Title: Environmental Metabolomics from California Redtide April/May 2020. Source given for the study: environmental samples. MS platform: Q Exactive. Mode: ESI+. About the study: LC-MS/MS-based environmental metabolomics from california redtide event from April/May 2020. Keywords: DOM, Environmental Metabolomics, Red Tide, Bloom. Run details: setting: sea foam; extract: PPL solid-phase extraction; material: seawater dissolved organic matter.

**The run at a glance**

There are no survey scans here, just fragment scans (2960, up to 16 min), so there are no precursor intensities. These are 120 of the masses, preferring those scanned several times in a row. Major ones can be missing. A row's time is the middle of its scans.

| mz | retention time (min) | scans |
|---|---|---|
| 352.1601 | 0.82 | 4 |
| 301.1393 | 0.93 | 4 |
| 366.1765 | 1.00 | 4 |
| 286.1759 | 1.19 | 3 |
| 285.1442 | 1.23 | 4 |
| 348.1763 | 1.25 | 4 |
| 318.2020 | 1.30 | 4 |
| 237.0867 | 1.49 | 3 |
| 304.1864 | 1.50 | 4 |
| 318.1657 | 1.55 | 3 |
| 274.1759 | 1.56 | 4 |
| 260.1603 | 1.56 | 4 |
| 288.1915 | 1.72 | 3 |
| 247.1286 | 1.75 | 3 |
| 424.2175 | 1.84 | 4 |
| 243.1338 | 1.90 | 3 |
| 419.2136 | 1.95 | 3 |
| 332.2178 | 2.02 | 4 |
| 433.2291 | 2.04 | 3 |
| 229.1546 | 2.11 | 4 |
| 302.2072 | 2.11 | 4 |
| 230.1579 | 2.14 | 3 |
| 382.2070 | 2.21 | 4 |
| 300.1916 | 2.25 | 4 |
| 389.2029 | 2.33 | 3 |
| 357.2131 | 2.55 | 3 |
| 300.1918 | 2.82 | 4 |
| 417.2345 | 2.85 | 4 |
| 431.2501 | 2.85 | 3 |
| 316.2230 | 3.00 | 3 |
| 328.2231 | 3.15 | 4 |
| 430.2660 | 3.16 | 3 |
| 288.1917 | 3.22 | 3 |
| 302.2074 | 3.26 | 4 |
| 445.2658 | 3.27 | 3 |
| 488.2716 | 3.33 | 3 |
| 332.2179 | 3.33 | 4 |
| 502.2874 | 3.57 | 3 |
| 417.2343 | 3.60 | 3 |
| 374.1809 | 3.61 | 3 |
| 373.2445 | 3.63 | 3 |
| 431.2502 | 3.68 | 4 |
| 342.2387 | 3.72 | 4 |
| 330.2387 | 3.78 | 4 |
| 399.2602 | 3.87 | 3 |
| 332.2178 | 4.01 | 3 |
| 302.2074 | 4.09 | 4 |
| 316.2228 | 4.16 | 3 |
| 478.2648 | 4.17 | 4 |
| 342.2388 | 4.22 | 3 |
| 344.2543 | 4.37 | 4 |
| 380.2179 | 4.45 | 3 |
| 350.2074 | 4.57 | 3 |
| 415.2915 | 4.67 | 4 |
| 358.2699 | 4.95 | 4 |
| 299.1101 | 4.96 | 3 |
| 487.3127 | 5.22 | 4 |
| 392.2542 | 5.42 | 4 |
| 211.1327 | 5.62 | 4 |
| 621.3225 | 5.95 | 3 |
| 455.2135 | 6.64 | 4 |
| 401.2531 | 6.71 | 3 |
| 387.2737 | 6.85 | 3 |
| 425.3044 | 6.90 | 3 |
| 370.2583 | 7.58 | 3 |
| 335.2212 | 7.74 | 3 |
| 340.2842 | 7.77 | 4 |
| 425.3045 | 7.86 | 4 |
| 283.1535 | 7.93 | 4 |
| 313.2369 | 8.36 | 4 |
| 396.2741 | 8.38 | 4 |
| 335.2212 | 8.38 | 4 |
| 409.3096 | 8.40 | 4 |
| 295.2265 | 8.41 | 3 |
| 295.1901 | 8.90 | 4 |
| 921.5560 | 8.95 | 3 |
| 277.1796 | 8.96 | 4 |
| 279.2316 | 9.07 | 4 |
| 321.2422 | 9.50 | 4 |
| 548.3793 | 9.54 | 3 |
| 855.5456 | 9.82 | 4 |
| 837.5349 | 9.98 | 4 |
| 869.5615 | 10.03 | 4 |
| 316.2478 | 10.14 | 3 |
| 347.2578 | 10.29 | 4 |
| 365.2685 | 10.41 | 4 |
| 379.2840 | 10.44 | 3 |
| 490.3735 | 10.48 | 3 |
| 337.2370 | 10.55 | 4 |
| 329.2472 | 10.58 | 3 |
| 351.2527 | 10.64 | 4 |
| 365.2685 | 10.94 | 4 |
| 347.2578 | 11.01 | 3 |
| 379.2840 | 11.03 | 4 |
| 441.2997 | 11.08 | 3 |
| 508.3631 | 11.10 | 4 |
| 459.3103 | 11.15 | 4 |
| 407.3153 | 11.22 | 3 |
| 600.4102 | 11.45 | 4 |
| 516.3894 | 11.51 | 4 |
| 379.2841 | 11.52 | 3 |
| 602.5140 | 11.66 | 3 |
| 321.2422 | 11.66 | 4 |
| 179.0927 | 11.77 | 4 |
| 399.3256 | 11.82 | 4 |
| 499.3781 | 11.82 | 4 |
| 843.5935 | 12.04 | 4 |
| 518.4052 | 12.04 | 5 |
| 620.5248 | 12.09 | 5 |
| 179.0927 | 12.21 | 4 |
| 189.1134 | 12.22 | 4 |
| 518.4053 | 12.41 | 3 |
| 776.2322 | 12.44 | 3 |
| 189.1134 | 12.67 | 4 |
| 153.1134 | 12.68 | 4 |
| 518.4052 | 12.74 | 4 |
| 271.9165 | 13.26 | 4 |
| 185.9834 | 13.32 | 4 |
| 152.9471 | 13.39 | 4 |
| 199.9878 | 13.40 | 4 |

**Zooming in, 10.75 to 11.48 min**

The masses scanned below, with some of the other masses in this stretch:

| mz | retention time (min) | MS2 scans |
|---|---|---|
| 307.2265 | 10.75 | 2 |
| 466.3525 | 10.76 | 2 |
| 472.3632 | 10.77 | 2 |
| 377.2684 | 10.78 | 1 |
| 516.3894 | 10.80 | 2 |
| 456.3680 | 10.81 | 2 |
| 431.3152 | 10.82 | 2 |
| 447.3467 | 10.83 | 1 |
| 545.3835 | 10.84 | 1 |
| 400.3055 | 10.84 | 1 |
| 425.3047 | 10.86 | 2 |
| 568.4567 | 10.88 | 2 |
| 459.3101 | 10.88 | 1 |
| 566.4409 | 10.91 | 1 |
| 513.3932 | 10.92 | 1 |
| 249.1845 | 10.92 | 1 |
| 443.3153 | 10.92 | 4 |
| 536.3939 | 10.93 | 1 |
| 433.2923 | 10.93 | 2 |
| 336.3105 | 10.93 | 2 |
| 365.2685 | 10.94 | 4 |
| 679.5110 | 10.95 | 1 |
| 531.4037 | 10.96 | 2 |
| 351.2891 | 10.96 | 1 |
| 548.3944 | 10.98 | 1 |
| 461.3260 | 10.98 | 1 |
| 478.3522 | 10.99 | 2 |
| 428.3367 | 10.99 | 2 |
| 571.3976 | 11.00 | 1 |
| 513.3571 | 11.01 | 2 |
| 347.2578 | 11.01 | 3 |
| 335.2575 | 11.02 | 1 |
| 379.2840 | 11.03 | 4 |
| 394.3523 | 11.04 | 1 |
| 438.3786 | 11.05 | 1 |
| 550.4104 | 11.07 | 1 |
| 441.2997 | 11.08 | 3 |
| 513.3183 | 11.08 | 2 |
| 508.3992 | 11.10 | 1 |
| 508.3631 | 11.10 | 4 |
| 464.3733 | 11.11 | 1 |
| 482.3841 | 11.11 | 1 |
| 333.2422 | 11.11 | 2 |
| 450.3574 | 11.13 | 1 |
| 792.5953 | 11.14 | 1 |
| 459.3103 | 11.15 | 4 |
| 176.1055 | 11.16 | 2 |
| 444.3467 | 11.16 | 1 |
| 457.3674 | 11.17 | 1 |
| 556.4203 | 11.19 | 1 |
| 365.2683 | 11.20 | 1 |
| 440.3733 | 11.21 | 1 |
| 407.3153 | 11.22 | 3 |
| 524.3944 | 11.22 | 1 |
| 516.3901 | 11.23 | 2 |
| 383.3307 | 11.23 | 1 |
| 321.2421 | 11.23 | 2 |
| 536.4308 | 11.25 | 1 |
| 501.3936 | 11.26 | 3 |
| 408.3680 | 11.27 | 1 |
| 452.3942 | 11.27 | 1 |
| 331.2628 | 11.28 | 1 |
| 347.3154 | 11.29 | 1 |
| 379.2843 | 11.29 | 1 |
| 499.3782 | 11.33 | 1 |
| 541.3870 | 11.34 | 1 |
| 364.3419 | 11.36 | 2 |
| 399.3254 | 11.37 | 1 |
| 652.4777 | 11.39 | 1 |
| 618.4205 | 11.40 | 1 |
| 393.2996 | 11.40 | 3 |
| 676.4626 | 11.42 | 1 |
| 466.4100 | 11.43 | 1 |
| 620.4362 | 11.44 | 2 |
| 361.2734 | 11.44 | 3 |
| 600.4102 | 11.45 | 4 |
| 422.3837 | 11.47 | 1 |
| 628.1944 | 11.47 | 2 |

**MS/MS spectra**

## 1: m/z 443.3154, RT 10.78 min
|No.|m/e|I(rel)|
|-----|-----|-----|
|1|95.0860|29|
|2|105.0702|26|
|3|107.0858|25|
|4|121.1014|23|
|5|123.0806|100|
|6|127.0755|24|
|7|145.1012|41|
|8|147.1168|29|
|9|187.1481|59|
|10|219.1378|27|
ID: Composition C28H43O4+; not identified further.
Peak formulas, by exact mass: 95.0860 C7H11+; 105.0702 C8H9+; 107.0858 C8H11+; 127.0755 C7H11O2+; 187.1481 C14H19+; 219.1378 C14H19O2+

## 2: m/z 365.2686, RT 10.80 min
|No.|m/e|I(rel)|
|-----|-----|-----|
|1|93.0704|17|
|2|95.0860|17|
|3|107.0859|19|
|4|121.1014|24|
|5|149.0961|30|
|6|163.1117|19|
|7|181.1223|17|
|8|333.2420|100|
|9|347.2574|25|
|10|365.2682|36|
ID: C22H37O4+; most likely C22H36O4 as [M+H]+. No structure assigned.
Peak formulas, by exact mass: 93.0704 C7H9+; 95.0860 C7H11+; 107.0859 C8H11+; 149.0961 C10H13O+; 163.1117 C11H15O+; 181.1223 C11H17O2+ loss of C11H20O2; 333.2420 C21H33O3+ loss of CH4O; 347.2574 C22H35O3+ loss of H2O; 365.2682 C22H37O4+ precursor

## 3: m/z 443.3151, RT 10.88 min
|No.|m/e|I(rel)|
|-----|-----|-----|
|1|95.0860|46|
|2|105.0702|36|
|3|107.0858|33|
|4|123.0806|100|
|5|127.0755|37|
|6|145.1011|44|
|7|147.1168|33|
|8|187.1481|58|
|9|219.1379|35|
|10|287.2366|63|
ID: Composition C28H43O4+; not identified further.
Peak formulas, by exact mass: 95.0860 C7H11+; 105.0702 C8H9+; 107.0858 C8H11+; 127.0755 C7H11O2+; 187.1481 C14H19+; 219.1379 C14H19O2+; 287.2366 C20H31O+ loss of C8H12O3

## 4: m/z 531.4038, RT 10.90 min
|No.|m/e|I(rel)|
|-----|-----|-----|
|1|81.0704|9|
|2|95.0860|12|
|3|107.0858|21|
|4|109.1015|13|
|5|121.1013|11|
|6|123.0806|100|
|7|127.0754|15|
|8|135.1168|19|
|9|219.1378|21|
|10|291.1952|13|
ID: Composition C33H55O5+; not identified further.
Peak formulas, by exact mass: 81.0704 C6H9+; 95.0860 C7H11+; 107.0858 C8H11+; 109.1015 C8H13+; 127.0754 C7H11O2+; 135.1168 C10H15+; 219.1378 C14H19O2+; 291.1952 C18H27O3+

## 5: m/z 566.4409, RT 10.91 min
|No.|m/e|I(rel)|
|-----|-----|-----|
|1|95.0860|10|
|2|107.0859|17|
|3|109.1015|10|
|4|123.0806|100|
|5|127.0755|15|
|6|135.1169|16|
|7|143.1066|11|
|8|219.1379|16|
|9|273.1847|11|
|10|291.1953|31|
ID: C33H60NO6+; most likely C33H56O6 as [M+NH4]+. No structure assigned.
Peak formulas, by exact mass: 95.0860 C7H11+; 107.0859 C8H11+; 109.1015 C8H13+; 127.0755 C7H11O2+; 135.1169 C10H15+; 143.1066 C8H15O2+; 219.1379 C14H19O2+; 273.1847 C18H25O2+; 291.1953 C18H27O3+

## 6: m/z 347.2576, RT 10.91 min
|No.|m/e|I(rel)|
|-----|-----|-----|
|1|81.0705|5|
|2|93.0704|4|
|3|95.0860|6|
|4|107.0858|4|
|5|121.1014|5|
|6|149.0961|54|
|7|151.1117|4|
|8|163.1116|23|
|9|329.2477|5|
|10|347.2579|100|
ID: Elutes with scan 2, and the two masses fit one molecule, C22H36O4, as [M+H]+ there and [M+H-H2O]+ here. That would make the ion C22H35O3+.
Peak formulas, by exact mass: 81.0705 C6H9+; 93.0704 C7H9+; 95.0860 C7H11+; 107.0858 C8H11+; 149.0961 C10H13O+ loss of C12H22O2; 151.1117 C10H15O+ loss of C12H20O2; 163.1116 C11H15O+ loss of C11H20O2; 329.2477 C22H33O2+ loss of H2O; 347.2579 C22H35O3+ precursor

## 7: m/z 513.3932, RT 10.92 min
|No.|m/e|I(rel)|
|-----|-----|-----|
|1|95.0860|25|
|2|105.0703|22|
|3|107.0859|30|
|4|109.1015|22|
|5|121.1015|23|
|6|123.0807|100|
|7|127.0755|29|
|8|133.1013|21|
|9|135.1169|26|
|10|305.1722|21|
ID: Elutes with scan 5, and the two masses fit one molecule, C33H56O6, as [M+NH4]+ there and [M+H-2H2O]+ here. The ion is then C33H53O4+.
Peak formulas, by exact mass: 95.0860 C7H11+; 105.0703 C8H9+; 107.0859 C8H11+; 109.1015 C8H13+; 127.0755 C7H11O2+; 135.1169 C10H15+

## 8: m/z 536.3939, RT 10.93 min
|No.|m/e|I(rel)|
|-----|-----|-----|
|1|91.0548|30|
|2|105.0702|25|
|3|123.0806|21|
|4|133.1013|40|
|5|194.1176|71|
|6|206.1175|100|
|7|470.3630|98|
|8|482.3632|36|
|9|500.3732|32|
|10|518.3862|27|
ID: Tentative composition C31H54NO6+.
Peak formulas, by exact mass: 91.0548 C7H7+; 105.0702 C8H9+; 194.1176 C11H16NO2+; 206.1175 C12H16NO2+; 470.3630 C30H48NO3+; 482.3632 C31H48NO3+ loss of 3 H2O; 500.3732 C31H50NO4+ loss of 2 H2O; 518.3862 C31H52NO5+ loss of H2O

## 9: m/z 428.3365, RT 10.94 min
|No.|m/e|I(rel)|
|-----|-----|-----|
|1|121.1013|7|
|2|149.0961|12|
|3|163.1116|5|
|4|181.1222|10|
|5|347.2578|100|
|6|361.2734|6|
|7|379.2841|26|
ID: Composition C24H46NO5+; not identified further.
Peak formulas, by exact mass: 149.0961 C10H13O+; 163.1116 C11H15O+; 181.1222 C11H17O2+; 347.2578 C22H35O3+; 361.2734 C23H37O3+; 379.2841 C23H39O4+

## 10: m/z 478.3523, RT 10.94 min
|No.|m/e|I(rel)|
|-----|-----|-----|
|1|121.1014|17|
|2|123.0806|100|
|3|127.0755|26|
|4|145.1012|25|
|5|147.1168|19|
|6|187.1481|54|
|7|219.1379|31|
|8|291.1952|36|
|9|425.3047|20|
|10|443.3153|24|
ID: C28H48NO5+; most likely C28H44O5 as [M+NH4]+. No structure assigned.
Peak formulas, by exact mass: 127.0755 C7H11O2+; 187.1481 C14H19+; 219.1379 C14H19O2+; 291.1952 C18H27O3+ loss of C10H21NO2; 425.3047 C28H41O3+ loss of 2 H2O + NH3; 443.3153 C28H43O4+ loss of H2O + NH3

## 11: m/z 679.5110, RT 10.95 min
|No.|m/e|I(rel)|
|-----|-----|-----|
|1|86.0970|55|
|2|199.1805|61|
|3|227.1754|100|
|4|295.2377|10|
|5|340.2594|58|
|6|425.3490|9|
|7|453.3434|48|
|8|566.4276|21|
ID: Composition C36H67N6O6+; not identified further. Class: Carboxylic acids and derivatives.
Peak formulas, by exact mass: 86.0970 C5H12N+; 199.1805 C11H23N2O+; 227.1754 C12H23N2O2+; 295.2377 C17H31N2O2+; 340.2594 C18H34N3O3+; 425.3490 C23H45N4O3+; 453.3434 C24H45N4O4+; 566.4276 C30H56N5O5+ loss of C6H11NO

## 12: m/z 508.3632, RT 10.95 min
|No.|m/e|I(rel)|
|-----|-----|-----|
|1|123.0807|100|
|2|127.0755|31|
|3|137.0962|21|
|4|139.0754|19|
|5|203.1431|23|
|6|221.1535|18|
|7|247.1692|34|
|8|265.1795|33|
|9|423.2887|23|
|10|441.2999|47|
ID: Composition C29H50NO6+; not identified further.
Peak formulas, by exact mass: 127.0755 C7H11O2+; 137.0962 C9H13O+; 139.0754 C8H11O2+; 203.1431 C14H19O+; 221.1535 C14H21O2+; 247.1692 C16H23O2+; 265.1795 C16H25O3+; 423.2887 C28H39O3+; 441.2999 C28H41O4+

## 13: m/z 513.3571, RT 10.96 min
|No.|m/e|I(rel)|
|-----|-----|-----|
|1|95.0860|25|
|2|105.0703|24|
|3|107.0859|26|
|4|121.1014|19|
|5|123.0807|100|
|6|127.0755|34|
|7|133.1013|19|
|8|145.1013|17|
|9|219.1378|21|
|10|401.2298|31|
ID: Composition C32H49O5+; not identified further.
Peak formulas, by exact mass: 95.0860 C7H11+; 105.0703 C8H9+; 107.0859 C8H11+; 127.0755 C7H11O2+; 219.1378 C14H19O2+

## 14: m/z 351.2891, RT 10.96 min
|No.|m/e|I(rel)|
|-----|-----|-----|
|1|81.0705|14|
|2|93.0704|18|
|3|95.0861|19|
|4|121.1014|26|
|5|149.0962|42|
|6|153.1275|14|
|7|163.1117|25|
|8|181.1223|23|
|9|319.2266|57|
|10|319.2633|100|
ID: Composition C22H39O3+; not identified further.
Peak formulas, by exact mass: 81.0705 C6H9+; 93.0704 C7H9+; 95.0861 C7H11+; 149.0962 C10H13O+; 153.1275 C10H17O+ loss of C12H22O2; 163.1117 C11H15O+ loss of C11H24O2; 181.1223 C11H17O2+ loss of C11H22O; 319.2633 C21H35O2+ loss of CH4O

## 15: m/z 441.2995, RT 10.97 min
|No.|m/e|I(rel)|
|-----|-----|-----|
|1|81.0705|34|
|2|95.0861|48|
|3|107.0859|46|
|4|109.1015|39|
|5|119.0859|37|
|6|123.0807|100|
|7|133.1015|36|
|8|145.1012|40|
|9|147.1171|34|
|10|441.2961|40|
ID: Composition C28H41O4+; not identified further.
Peak formulas, by exact mass: 81.0705 C6H9+; 95.0861 C7H11+; 107.0859 C8H11+; 109.1015 C8H13+; 119.0859 C9H11+; 441.2961 C28H41O4+ precursor

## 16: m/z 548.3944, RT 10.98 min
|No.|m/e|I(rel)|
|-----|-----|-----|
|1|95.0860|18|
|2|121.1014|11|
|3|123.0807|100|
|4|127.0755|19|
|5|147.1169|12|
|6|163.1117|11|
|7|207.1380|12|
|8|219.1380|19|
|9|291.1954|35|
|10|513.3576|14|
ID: C32H54NO6+; most likely C32H50O6 as [M+NH4]+. No structure assigned.
Peak formulas, by exact mass: 95.0860 C7H11+; 127.0755 C7H11O2+; 163.1117 C11H15O+; 207.1380 C13H19O2+; 219.1380 C14H19O2+; 291.1954 C18H27O3+; 513.3576 C32H49O5+ loss of H2O + NH3

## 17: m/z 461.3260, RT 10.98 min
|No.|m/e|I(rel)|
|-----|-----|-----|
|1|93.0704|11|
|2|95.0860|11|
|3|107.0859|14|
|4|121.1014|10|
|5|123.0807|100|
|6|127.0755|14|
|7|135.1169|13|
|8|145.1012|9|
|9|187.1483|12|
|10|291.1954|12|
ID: Appears at about the same time as scan 10, and the two masses fit one molecule, C28H44O5, as [M+NH4]+ there and [M+H]+ here. The ion is then C28H45O5+.
Peak formulas, by exact mass: 93.0704 C7H9+; 95.0860 C7H11+; 107.0859 C8H11+; 127.0755 C7H11O2+; 135.1169 C10H15+; 187.1483 C14H19+; 291.1954 C18H27O3+ loss of C10H18O2

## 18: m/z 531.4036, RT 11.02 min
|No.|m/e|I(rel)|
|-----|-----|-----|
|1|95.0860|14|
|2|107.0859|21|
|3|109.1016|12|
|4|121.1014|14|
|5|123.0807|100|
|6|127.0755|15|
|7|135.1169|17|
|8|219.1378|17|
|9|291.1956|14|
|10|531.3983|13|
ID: Comes out with scan 5, and the two masses fit one molecule, C33H56O6, as [M+NH4]+ there and [M+H-H2O]+ here. That would make the ion C33H55O5+.
Peak formulas, by exact mass: 95.0860 C7H11+; 107.0859 C8H11+; 109.1016 C8H13+; 127.0755 C7H11O2+; 135.1169 C10H15+; 219.1378 C14H19O2+; 291.1956 C18H27O3+

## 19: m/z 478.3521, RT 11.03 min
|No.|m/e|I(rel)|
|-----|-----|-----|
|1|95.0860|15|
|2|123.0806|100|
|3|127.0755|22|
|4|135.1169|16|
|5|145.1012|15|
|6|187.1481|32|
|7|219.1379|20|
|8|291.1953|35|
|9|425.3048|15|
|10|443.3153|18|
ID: Composition C28H48NO5+; not identified further.
Peak formulas, by exact mass: 95.0860 C7H11+; 127.0755 C7H11O2+; 135.1169 C10H15+; 187.1481 C14H19+; 219.1379 C14H19O2+; 291.1953 C18H27O3+ loss of C10H21NO2; 425.3048 C28H41O3+ loss of 2 H2O + NH3; 443.3153 C28H43O4+ loss of H2O + NH3

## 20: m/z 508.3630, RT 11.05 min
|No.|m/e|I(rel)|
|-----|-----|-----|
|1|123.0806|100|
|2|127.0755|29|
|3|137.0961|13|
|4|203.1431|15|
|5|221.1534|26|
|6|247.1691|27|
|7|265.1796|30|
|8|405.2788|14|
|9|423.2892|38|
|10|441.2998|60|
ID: Composition C29H50NO6+; not identified further.
Peak formulas, by exact mass: 127.0755 C7H11O2+; 137.0961 C9H13O+; 203.1431 C14H19O+; 221.1534 C14H21O2+; 247.1691 C16H23O2+; 265.1796 C16H25O3+; 405.2788 C28H37O2+; 423.2892 C28H39O3+; 441.2998 C28H41O4+

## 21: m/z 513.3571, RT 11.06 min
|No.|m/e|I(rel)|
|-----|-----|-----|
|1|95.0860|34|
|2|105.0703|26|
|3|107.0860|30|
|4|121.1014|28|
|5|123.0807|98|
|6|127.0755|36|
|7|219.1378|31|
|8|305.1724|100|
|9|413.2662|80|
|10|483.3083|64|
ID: Comes out with scan 16, and together they fit one molecule, C32H50O6, as [M+NH4]+ there and [M+H-H2O]+ here. So this ion is probably C32H49O5+.
Peak formulas, by exact mass: 95.0860 C7H11+; 105.0703 C8H9+; 107.0860 C8H11+; 127.0755 C7H11O2+; 219.1378 C14H19O2+

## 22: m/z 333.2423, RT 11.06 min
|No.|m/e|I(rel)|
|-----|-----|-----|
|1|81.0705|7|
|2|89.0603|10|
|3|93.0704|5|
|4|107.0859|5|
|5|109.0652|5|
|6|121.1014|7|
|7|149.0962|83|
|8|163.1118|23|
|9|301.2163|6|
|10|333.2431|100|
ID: Composition C21H33O3+; not identified further.
Peak formulas, by exact mass: 81.0705 C6H9+; 93.0704 C7H9+; 107.0859 C8H11+; 109.0652 C7H9O+; 149.0962 C10H13O+ loss of C11H20O2; 163.1118 C11H15O+ loss of C10H18O2; 301.2163 C20H29O2+ loss of CH4O; 333.2431 C21H33O3+ precursor

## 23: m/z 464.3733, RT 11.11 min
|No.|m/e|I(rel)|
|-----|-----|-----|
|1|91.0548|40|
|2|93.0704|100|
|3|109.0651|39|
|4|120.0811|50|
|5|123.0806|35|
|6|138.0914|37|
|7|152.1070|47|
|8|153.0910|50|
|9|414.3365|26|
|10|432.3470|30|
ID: Composition C28H50NO4+; not identified further.
Peak formulas, by exact mass: 91.0548 C7H7+; 93.0704 C7H9+; 109.0651 C7H9O+; 120.0811 C8H10N+; 138.0914 C8H12NO+; 152.1070 C9H14NO+; 153.0910 C9H13O2+; 414.3365 C27H44NO2+; 432.3470 C27H46NO3+ loss of CH4O

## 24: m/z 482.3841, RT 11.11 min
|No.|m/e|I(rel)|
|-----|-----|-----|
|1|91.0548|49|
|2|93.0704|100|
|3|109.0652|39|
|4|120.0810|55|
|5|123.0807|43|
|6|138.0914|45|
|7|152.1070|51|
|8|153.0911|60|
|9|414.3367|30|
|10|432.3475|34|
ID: C28H52NO5+; most likely C28H51NO5 as [M+H]+. No structure assigned.
Peak formulas, by exact mass: 91.0548 C7H7+; 93.0704 C7H9+; 109.0652 C7H9O+; 120.0810 C8H10N+; 138.0914 C8H12NO+; 152.1070 C9H14NO+; 153.0911 C9H13O2+; 414.3367 C27H44NO2+; 432.3475 C27H46NO3+

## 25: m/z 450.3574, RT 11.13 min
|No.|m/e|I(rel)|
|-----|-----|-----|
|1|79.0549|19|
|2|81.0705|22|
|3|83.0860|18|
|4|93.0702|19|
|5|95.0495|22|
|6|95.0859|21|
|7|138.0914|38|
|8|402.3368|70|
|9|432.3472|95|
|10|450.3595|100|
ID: Composition C27H48NO4+; not identified further.
Peak formulas, by exact mass: 79.0549 C6H7+; 81.0705 C6H9+; 83.0860 C6H11+; 93.0702 C7H9+; 95.0495 C6H7O+; 95.0859 C7H11+; 138.0914 C8H12NO+; 402.3368 C26H44NO2+ loss of CH4O2; 432.3472 C27H46NO3+ loss of H2O; 450.3595 C27H48NO4+ precursor

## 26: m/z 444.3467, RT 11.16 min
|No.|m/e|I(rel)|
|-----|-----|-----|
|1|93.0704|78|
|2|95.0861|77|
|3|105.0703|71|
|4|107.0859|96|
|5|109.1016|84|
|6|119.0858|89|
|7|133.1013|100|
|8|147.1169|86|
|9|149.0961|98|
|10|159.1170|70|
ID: C28H46NO3+; most likely C28H42O3 as [M+NH4]+. No structure assigned.
Peak formulas, by exact mass: 93.0704 C7H9+; 95.0861 C7H11+; 105.0703 C8H9+; 107.0859 C8H11+; 109.1016 C8H13+; 119.0858 C9H11+; 149.0961 C10H13O+; 159.1170 C12H15+

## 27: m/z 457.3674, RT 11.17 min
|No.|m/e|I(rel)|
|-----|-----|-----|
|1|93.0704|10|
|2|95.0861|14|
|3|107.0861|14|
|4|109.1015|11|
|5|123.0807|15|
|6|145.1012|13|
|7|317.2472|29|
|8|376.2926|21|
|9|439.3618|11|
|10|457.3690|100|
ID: Composition C30H49O3+; not identified further.
Peak formulas, by exact mass: 93.0704 C7H9+; 95.0861 C7H11+; 107.0861 C8H11+; 109.1015 C8H13+; 317.2472 C21H33O2+ loss of C9H16O; 457.3690 C30H49O3+ precursor

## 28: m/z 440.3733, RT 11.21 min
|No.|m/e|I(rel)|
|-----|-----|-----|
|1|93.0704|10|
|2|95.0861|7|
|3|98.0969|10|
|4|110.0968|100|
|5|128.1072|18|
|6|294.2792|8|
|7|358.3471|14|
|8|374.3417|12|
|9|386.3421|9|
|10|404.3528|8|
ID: Composition C26H50NO4+; not identified further.
Peak formulas, by exact mass: 93.0704 C7H9+; 95.0861 C7H11+; 98.0969 C6H12N+; 110.0968 C7H12N+; 128.1072 C7H14NO+; 294.2792 C19H36NO+ loss of C7H14O3; 358.3471 C25H44N+; 374.3417 C25H44NO+; 386.3421 C26H44NO+ loss of 3 H2O; 404.3528 C26H46NO2+ loss of 2 H2O

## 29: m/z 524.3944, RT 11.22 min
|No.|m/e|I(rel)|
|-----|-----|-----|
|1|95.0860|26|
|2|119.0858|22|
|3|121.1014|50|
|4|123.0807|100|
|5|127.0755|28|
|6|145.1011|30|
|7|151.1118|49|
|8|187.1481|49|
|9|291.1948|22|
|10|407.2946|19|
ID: Composition C30H54NO6+; not identified further.
Peak formulas, by exact mass: 95.0860 C7H11+; 119.0858 C9H11+; 127.0755 C7H11O2+; 151.1118 C10H15O+; 187.1481 C14H19+; 291.1948 C18H27O3+; 407.2946 C28H39O2+

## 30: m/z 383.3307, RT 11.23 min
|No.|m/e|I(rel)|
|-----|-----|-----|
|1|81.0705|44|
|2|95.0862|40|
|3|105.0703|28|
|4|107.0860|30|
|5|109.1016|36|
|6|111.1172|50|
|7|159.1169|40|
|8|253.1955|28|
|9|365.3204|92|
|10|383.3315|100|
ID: Composition C27H43O+; not identified further. Class: Steroids and steroid derivatives.
Peak formulas, by exact mass: 81.0705 C6H9+; 95.0862 C7H11+; 105.0703 C8H9+; 107.0860 C8H11+; 109.1016 C8H13+; 111.1172 C8H15+; 159.1169 C12H15+; 253.1955 C19H25+ loss of C8H18O; 365.3204 C27H41+ loss of H2O; 383.3315 C27H43O+ precursor
Ranked candidates: 7-dehydrodesmosterol, CC(C)=CCCC(C)C1CCC2C3=CC=C4CC(O)CCC4(C)C3CCC21C as [M+H]+, p=0.10; 7alpha,25-dihydroxycholesterol, CC(CCCC(C)(C)O)C1CCC2C3C(O)C=C4CC(O)CCC4(C)C3CCC12C as [M+H-2H2O]+, p=0.06; other, p=0.84

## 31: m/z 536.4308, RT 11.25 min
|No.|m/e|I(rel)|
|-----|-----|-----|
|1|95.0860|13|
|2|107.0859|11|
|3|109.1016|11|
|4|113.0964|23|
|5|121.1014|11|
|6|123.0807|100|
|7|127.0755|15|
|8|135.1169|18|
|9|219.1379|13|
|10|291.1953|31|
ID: Composition C32H58NO5+; not identified further.
Peak formulas, by exact mass: 95.0860 C7H11+; 107.0859 C8H11+; 109.1016 C8H13+; 113.0964 C7H13O+; 127.0755 C7H11O2+; 135.1169 C10H15+; 219.1379 C14H19O2+; 291.1953 C18H27O3+

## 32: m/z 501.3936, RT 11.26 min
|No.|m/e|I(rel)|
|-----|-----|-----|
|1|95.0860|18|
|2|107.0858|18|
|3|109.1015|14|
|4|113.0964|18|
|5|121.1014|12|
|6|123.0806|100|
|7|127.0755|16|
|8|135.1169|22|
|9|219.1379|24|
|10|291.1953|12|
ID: Composition C32H53O4+; not identified further. Class: Prenol lipids.
Peak formulas, by exact mass: 95.0860 C7H11+; 107.0858 C8H11+; 109.1015 C8H13+; 113.0964 C7H13O+; 127.0755 C7H11O2+; 135.1169 C10H15+; 219.1379 C14H19O2+; 291.1953 C18H27O3+

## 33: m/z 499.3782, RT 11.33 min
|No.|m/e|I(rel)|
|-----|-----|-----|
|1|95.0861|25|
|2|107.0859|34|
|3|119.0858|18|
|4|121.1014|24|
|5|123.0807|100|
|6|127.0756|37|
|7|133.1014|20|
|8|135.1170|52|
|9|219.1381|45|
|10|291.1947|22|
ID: Composition C32H51O4+; not identified further.
Peak formulas, by exact mass: 95.0861 C7H11+; 107.0859 C8H11+; 119.0858 C9H11+; 127.0756 C7H11O2+; 135.1170 C10H15+; 219.1381 C14H19O2+

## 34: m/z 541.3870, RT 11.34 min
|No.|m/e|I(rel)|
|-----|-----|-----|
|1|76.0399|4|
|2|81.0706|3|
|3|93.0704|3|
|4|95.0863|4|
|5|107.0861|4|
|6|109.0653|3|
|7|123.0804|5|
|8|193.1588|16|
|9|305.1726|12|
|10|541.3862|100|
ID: Tentative composition C32H54NaO5+. Another ion of the same compound would help confirm this.
Peak formulas, by exact mass: 81.0706 C6H9+; 93.0704 C7H9+; 95.0863 C7H11+; 107.0861 C8H11+; 109.0653 C7H9O+; 193.1588 C13H21O+; 305.1726 C16H26NaO4+; 541.3862 C32H54NaO5+ precursor

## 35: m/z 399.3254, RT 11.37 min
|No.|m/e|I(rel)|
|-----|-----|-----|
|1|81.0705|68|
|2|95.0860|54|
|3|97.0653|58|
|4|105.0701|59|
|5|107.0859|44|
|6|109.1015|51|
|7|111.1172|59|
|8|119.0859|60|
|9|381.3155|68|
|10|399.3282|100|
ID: Composition C27H43O2+; not identified further. Class: Steroids and steroid derivatives.
Peak formulas, by exact mass: 81.0705 C6H9+; 95.0860 C7H11+; 97.0653 C6H9O+; 105.0701 C8H9+; 107.0859 C8H11+; 109.1015 C8H13+; 111.1172 C8H15+; 119.0859 C9H11+; 381.3155 C27H41O+ loss of H2O; 399.3282 C27H43O2+ precursor
Ranked candidates for C27H42O2 [M+H]+: C=C1CCC(O)CC1=CC=C1CCCC2(C)C1CCC2C(C)C=CCC(C)(C)O, p=0.28; C=C1C(=CC=C2CCCC3(C)C2CCC3C(C)C=CC(O)C(C)C)CCCC1O, p=0.09; C=C1CCC(O)CC1=CC=C1CCCC2(C)C1CCC2C(C)(O)CCC=C(C)C, p=0.07; 9,10-seco-5,7,10(19),22-cholestatetraene-1,3-diol, C=C1C(=CC=C2CCCC3(C)C2CCC3C(C)C=CCC(C)C)CC(O)CC1O, p=0.04; other, p=0.52

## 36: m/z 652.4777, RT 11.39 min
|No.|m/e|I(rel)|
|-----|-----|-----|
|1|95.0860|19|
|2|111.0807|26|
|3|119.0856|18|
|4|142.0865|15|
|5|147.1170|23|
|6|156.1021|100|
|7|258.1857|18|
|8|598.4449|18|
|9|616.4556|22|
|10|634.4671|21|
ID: Composition C37H66NO8+; not identified further.
Peak formulas, by exact mass: 95.0860 C7H11+; 111.0807 C7H11O+; 119.0856 C9H11+; 142.0865 C7H12NO2+; 156.1021 C8H14NO2+; 258.1857 C17H24NO+; 598.4449 C34H62O8+•; 634.4671 C37H64NO7+ loss of H2O

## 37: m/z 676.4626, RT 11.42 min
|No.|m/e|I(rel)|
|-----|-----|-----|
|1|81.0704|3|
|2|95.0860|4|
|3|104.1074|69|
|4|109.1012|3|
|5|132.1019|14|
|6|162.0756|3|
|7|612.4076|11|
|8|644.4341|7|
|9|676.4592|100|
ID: By mass alone: 132.1019 C6H14NO2+, 104.1074 C5H14NO+, 95.0860 C7H11+. Possible markers: 104.1074 (choline). Formula: undetermined. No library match.

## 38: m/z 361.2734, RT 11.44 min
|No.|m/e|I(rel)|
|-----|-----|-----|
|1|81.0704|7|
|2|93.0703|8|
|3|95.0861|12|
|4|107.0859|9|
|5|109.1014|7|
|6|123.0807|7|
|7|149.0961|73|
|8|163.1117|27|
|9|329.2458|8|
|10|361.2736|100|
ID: Composition C23H37O3+; not identified further.
Peak formulas, by exact mass: 81.0704 C6H9+; 93.0703 C7H9+; 95.0861 C7H11+; 107.0859 C8H11+; 109.1014 C8H13+; 149.0961 C10H13O+; 163.1117 C11H15O+ loss of C12H22O2; 361.2736 C23H37O3+ precursor

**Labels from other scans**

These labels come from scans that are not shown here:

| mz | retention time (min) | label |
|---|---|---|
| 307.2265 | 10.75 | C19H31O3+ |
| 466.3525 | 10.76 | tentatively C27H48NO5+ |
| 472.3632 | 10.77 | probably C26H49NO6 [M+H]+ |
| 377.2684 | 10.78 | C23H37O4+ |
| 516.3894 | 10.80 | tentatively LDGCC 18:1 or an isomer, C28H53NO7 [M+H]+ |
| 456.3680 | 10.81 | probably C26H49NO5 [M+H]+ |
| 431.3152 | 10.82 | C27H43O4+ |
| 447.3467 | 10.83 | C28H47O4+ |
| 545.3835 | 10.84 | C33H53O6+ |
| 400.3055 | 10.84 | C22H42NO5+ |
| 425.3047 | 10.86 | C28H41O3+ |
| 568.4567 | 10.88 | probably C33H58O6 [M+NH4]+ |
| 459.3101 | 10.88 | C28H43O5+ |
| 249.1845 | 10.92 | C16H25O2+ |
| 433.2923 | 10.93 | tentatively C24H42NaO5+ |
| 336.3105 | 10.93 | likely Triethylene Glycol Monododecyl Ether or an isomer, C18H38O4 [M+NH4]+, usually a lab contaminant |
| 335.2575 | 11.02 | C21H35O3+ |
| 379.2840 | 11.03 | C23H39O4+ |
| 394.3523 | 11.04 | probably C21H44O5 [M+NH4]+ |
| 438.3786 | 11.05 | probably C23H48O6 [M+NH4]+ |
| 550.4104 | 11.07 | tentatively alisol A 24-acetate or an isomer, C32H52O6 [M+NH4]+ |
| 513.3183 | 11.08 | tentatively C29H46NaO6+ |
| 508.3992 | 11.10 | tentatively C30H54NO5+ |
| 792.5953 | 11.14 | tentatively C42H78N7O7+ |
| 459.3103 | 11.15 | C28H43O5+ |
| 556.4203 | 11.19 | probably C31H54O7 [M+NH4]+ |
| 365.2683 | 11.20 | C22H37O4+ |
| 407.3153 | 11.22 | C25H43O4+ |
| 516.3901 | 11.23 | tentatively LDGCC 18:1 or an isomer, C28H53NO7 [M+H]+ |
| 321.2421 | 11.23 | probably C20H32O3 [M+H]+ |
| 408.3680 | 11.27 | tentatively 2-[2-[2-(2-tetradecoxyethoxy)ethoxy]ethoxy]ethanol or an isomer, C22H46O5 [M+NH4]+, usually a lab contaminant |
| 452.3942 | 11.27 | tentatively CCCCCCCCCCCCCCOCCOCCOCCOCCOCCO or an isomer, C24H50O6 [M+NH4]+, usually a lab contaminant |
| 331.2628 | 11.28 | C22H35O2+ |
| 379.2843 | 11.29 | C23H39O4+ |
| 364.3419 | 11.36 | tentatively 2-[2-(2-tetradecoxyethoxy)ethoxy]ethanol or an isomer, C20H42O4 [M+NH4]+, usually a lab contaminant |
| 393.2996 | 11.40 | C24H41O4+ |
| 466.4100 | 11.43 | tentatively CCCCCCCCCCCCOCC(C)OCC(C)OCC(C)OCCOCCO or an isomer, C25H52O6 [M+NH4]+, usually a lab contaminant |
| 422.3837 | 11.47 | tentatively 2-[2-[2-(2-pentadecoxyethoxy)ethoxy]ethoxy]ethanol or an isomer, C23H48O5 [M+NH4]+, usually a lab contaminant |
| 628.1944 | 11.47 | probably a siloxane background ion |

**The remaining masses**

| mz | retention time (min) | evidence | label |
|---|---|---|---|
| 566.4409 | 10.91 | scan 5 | probably C33H56O6 [M+NH4]+ |
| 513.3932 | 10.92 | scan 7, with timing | probably [M+H-2H2O]+ of the molecule that gives 566.4409 (C33H56O6) |
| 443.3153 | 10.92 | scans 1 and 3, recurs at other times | C28H43O4+ (perhaps background, or a peak's tail) |
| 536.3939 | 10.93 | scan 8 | tentatively C31H54NO6+ |
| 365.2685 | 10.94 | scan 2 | probably C22H36O4 [M+H]+ |
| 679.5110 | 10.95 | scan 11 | C36H67N6O6+ |
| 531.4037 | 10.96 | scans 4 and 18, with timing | probably [M+H-H2O]+ of the molecule that gives 566.4409 (C33H56O6) |
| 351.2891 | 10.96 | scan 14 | C22H39O3+ |
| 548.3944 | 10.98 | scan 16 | probably C32H50O6 [M+NH4]+ |
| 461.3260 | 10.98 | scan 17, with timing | probably [M+H]+ of the molecule that gives 478.3522 (C28H44O5) |
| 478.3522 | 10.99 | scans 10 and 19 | probably C28H44O5 [M+NH4]+ |
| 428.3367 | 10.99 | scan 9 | C24H46NO5+ |
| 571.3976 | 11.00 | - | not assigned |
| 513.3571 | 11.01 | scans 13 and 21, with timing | probably [M+H-H2O]+ of the molecule that gives 548.3944 (C32H50O6) |
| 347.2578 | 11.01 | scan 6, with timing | probably [M+H-H2O]+ of the molecule that gives 365.2685 (C22H36O4) |
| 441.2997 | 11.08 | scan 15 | C28H41O4+ |
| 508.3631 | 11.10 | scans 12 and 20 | C29H50NO6+ |
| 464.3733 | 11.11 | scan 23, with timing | probably [M+H-H2O]+ of the molecule that gives 482.3841 (C28H51NO5) |
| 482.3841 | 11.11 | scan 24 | probably C28H51NO5 [M+H]+ |
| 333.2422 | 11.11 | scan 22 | C21H33O3+ |
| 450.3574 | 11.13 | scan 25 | C27H48NO4+ |
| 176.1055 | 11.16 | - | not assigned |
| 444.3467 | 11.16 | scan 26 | probably C28H42O3 [M+NH4]+ |
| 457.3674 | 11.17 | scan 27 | C30H49O3+ |
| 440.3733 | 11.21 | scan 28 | C26H50NO4+ |
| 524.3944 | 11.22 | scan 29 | C30H54NO6+ |
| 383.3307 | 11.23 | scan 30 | C27H43O+ |
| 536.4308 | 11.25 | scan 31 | C32H58NO5+ |
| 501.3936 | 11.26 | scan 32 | C32H53O4+ |
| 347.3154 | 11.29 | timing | probably [M+H]+ of the molecule that gives 364.3419 (tentatively 2-[2-(2-tetradecoxyethoxy)ethoxy]ethanol or an isomer), usually a lab contaminant |
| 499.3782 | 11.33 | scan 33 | C32H51O4+ |
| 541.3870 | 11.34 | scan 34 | tentatively C32H54NaO5+ |
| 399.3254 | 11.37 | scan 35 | C27H43O2+ |
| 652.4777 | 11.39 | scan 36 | C37H66NO8+ |
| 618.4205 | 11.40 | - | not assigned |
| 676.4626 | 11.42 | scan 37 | not assigned |
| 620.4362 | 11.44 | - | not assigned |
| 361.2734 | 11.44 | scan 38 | C23H37O3+ |
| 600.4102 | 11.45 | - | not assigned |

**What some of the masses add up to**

- At 10.91 min, 3 masses probably come from one molecule, C33H56O6: 566.4409 [M+NH4]+, 531.4037 [M+H-H2O]+ and 513.3932 [M+H-2H2O]+.
- At 10.94 min, 2 masses probably come from one molecule, C22H36O4: 365.2685 [M+H]+ and 347.2578 [M+H-H2O]+.
- At 10.98 min, 2 masses probably come from one molecule, C32H50O6: 548.3944 [M+NH4]+ and 513.3571 [M+H-H2O]+.
- At 10.99 min, 2 masses probably come from one molecule, C28H44O5: 478.3522 [M+NH4]+ and 461.3260 [M+H]+.
- At 11.11 min, 2 masses probably come from one molecule, C28H51NO5: 482.3841 [M+H]+ and 464.3733 [M+H-H2O]+.
- At 11.36 min, 2 masses probably come from one molecule, tentatively 2-[2-(2-tetradecoxyethoxy)ethoxy]ethanol or an isomer (C20H42O4), usually a lab contaminant: 364.3419 [M+NH4]+ and 347.3154 [M+H]+.